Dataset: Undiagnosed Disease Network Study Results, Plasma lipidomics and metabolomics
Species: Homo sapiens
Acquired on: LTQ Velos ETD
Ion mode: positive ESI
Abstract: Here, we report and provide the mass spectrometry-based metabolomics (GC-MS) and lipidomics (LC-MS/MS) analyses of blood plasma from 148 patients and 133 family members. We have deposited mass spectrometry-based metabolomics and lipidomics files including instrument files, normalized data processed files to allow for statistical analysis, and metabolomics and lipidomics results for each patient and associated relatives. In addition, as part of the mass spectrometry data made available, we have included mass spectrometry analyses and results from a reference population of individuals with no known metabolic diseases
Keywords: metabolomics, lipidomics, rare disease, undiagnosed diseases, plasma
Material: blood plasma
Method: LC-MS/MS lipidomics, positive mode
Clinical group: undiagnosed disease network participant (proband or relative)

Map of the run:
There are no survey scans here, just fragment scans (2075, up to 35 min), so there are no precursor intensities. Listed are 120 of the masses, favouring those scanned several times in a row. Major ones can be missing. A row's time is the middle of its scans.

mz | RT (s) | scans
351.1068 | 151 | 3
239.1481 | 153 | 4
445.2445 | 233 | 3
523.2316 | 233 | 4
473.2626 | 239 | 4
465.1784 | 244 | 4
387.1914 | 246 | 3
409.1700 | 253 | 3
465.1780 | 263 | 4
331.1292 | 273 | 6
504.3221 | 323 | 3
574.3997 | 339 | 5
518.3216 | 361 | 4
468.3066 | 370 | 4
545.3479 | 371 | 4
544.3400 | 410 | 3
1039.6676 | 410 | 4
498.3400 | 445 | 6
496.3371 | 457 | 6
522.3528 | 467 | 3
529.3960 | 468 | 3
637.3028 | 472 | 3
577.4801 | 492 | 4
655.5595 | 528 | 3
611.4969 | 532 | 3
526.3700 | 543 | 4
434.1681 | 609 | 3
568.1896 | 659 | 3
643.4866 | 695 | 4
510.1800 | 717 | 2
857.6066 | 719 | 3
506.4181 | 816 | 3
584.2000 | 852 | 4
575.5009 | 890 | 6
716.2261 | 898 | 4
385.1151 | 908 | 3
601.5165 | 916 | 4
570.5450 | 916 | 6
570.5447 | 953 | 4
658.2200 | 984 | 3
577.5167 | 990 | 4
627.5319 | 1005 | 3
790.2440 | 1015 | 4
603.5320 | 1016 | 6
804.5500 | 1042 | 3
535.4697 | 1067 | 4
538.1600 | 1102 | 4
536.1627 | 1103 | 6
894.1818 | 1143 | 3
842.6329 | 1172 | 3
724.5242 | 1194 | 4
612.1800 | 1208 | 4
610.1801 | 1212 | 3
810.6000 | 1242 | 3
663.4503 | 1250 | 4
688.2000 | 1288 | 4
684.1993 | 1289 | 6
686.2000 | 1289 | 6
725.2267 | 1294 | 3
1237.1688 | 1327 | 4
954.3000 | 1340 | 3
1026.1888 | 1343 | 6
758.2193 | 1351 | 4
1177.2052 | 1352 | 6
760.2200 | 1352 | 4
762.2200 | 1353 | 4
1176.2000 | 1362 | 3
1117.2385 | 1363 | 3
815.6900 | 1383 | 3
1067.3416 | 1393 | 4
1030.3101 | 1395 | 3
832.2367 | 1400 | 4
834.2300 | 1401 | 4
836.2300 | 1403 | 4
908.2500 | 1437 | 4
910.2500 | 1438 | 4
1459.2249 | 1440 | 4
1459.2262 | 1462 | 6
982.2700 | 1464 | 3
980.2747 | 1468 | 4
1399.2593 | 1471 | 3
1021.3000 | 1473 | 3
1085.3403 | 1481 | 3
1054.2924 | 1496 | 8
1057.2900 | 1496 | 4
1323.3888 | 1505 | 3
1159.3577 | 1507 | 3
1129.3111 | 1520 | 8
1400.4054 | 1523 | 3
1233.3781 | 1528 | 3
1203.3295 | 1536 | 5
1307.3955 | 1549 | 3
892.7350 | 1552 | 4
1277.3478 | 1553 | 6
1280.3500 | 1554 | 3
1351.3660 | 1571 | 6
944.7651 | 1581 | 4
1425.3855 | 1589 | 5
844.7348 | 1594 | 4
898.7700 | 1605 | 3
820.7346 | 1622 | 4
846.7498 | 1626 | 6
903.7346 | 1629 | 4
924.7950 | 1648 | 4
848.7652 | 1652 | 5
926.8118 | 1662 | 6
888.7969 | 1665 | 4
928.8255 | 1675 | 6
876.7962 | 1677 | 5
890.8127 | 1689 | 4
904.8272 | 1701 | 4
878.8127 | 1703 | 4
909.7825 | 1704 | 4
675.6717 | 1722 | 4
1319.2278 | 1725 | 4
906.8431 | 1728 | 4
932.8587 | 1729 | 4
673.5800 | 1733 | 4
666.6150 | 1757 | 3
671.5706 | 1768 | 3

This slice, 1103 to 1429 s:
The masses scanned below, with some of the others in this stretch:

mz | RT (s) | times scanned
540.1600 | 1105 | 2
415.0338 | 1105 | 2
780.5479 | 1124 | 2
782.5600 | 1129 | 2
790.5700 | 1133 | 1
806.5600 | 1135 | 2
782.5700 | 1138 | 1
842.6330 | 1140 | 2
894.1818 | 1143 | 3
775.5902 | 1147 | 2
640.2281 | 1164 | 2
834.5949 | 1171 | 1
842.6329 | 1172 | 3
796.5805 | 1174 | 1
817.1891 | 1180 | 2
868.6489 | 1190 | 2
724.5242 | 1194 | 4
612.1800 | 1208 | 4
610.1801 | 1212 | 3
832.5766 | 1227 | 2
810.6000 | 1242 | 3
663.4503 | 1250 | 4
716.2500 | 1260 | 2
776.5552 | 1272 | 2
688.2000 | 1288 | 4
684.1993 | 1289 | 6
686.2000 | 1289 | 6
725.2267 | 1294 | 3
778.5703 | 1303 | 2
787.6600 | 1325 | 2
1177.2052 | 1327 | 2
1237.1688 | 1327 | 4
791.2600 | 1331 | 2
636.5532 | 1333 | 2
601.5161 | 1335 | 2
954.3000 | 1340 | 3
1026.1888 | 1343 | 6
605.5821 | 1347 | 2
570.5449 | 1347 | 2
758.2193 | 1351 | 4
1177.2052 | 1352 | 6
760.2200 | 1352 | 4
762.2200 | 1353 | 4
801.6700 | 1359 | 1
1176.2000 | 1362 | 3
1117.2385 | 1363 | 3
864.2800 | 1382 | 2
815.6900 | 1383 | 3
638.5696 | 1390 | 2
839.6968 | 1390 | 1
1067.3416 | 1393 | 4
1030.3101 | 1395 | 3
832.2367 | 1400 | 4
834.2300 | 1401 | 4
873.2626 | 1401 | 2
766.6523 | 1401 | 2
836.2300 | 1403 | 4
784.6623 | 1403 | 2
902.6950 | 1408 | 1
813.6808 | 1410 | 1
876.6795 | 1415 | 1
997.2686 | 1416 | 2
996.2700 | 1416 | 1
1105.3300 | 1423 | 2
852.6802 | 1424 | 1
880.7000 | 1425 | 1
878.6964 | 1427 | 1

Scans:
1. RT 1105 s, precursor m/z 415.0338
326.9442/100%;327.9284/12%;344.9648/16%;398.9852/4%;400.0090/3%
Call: Reads as inorganic or metal-containing ion. Confidence 0.65.

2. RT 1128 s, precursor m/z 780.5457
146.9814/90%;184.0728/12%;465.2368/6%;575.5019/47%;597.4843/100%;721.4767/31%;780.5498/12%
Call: Assigned ions: 721.4767 C39H71NaO8P+, 146.9814 C2H5NaO4P+. C42H80NNaO8P+; most likely C42H80NO8P as [M+Na]+. No structure assigned. Confidence 0.83.

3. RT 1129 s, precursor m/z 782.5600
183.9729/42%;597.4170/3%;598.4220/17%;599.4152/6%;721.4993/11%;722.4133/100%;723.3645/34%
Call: Best ion formula, uncertain: C42H82NNaO8P+. A better scan would help confirm this. Some main peaks are unassigned, so the spectrum may be mixed.

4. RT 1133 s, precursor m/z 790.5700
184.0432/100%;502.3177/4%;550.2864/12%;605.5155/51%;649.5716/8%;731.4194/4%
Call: Best ion formula, uncertain: C46H81NO7P+. A better scan would help confirm this. Confidence 0.70.

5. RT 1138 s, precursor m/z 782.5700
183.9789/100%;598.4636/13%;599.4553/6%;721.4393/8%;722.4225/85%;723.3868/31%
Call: Best ion formula, uncertain: C44H81NO8P+. A better scan would help confirm this. Some main peaks are unassigned, so the spectrum may be mixed.

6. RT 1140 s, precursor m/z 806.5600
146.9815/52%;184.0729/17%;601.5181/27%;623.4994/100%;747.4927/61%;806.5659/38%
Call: Likely the lipid PC 36:3 (C44H82NO8P, [M+Na]+). Confidence 0.84.

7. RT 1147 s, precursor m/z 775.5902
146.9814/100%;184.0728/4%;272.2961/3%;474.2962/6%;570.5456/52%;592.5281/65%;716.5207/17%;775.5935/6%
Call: Best ion formula, uncertain: C42H84N2O8P+. Another ion of the same compound would help confirm this. Confidence 0.78.

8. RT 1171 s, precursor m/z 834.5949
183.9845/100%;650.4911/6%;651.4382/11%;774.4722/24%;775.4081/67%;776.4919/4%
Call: Best ion formula, uncertain: C48H85NO8P+. A better scan would help confirm this. Some main peaks are unassigned, so the spectrum may be mixed.

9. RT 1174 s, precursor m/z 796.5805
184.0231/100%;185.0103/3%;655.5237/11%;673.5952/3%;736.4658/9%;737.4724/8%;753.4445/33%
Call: Best ion formula, uncertain: C45H83NO8P+.

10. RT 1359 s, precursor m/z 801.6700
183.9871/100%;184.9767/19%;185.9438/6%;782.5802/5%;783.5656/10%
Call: Best ion formula, uncertain: C46H92N2O6P+. What was isolated is the M+2 isotope of that ion.

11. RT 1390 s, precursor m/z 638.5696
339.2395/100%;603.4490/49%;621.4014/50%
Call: Best ion formula, uncertain: C39H76NO5+. A better scan would help confirm this. Confidence 0.81.

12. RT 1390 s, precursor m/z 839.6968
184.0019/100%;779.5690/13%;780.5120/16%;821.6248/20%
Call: Best ion formula, uncertain: C49H96N2O6P+. A better scan would help confirm this.

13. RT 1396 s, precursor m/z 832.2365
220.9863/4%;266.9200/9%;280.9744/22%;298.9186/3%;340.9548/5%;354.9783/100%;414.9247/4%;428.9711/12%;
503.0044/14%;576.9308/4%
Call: Reads as siloxane background ion. A better scan would help confirm this. Confidence 0.93.

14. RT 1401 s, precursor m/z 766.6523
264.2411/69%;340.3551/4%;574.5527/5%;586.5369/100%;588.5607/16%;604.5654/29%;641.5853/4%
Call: C46H88NO7+; most likely C46H89NO8 as [M+H-H2O]+. No structure assigned. A better scan would help confirm this. Confidence 0.92.

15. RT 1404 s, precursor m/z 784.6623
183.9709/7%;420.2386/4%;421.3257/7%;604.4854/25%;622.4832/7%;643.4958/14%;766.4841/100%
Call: The ion is C46H90NO8+. A better scan would help confirm this. Some main peaks are unassigned, so the spectrum may be mixed.

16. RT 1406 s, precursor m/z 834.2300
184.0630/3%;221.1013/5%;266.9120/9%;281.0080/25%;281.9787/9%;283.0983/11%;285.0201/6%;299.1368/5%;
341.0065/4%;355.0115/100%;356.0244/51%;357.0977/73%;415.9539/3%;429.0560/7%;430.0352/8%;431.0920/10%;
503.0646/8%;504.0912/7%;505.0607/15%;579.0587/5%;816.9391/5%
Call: Reads as siloxane background ion. A better scan would help confirm this. Confidence 0.86.

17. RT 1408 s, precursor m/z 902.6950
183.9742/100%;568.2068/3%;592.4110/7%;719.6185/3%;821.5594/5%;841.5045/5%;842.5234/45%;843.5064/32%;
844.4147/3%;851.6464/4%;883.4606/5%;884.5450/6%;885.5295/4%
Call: Best ion formula, uncertain: C54H97NO7P+. A better scan would help confirm this. Some main peaks are unassigned, so the spectrum may be mixed.

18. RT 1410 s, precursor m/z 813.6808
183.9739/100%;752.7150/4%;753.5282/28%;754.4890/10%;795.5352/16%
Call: Best ion formula, uncertain: C47H94N2O6P+. A better scan would help confirm this.

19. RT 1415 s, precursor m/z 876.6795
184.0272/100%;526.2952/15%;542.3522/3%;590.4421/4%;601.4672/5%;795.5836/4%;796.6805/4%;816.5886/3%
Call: Best ion formula, uncertain: C52H95NO7P+. A better scan would help confirm this. Confidence 0.75.

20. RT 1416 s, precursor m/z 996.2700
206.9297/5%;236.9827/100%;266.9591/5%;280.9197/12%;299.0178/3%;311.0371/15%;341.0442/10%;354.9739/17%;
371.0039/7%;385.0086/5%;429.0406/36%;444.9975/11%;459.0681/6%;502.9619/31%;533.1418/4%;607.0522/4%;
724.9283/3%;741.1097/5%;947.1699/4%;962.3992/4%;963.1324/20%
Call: Reads as siloxane background ion. A better scan would help confirm this. Confidence 0.93.

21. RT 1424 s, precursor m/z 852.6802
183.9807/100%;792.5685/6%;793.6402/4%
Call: Best ion formula, uncertain: C50H95NO7P+. A better scan would help confirm this.

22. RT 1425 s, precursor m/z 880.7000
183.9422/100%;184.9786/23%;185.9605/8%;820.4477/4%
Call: Best ion formula, uncertain: C52H97NO7P+. What was isolated is the M+2 isotope of that ion.

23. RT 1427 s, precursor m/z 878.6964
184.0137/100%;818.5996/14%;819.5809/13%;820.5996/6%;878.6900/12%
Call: Best ion formula, uncertain: C52H97NO7P+. A better scan would help confirm this.

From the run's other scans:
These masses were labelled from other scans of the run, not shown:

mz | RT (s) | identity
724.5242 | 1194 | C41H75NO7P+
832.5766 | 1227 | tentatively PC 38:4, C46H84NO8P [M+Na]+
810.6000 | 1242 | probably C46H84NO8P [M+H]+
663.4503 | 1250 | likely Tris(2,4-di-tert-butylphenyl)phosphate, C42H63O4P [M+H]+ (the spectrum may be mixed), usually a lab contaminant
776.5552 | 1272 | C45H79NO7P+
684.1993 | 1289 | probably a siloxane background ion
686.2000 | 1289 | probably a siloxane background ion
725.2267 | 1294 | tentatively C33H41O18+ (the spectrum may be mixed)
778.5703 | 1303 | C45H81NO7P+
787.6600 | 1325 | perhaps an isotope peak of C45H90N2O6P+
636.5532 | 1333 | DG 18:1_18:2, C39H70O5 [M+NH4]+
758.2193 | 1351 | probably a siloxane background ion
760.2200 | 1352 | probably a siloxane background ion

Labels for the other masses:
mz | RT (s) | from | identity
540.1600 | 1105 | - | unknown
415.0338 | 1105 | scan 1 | probably an inorganic or metal-containing ion
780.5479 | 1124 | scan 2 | probably C42H80NO8P [M+Na]+
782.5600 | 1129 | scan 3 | tentatively C42H82NNaO8P+ (the spectrum may be mixed)
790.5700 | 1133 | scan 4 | tentatively C46H81NO7P+
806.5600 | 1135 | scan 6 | likely PC 36:3, C44H82NO8P [M+Na]+
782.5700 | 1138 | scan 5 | tentatively C44H81NO8P+ (the spectrum may be mixed)
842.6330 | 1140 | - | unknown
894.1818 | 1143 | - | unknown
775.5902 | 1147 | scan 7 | tentatively C42H84N2O8P+
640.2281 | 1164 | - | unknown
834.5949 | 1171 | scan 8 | tentatively C48H85NO8P+ (the spectrum may be mixed)
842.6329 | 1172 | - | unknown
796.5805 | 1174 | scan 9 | tentatively C45H83NO8P+
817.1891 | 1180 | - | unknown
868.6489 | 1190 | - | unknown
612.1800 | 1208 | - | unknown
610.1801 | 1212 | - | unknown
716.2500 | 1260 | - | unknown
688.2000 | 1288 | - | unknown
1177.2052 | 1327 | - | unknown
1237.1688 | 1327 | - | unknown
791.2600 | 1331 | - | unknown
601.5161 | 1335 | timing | probably [M+H-H2O]+ of the molecule that gives 636.5532 (DG 18:1_18:2)
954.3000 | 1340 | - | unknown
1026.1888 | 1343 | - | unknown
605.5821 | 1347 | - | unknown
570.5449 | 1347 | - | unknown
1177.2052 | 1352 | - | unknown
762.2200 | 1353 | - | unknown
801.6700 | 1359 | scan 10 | perhaps an isotope peak of C46H92N2O6P+
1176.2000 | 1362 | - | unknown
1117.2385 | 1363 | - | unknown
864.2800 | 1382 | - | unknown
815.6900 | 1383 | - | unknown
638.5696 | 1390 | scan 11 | tentatively C39H76NO5+
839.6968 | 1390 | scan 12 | tentatively C49H96N2O6P+
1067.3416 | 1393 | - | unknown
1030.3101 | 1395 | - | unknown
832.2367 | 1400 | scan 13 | probably a siloxane background ion
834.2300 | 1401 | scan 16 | probably a siloxane background ion
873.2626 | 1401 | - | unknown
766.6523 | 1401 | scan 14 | probably C46H89NO8 [M+H-H2O]+
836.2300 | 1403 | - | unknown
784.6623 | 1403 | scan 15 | probably C46H90NO8+ (the spectrum may be mixed)
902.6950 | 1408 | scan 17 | tentatively C54H97NO7P+ (the spectrum may be mixed)
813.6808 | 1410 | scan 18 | tentatively C47H94N2O6P+
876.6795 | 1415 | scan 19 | tentatively C52H95NO7P+
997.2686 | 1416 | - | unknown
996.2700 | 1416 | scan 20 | probably a siloxane background ion
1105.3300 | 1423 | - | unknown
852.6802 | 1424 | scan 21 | tentatively C50H95NO7P+
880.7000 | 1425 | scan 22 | perhaps an isotope peak of C52H97NO7P+
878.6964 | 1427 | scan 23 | tentatively C52H97NO7P+

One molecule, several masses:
- At 1333 s, 2 masses probably come from one molecule, DG 18:1_18:2 (C39H70O5): 636.5532 [M+NH4]+ and 601.5161 [M+H-H2O]+.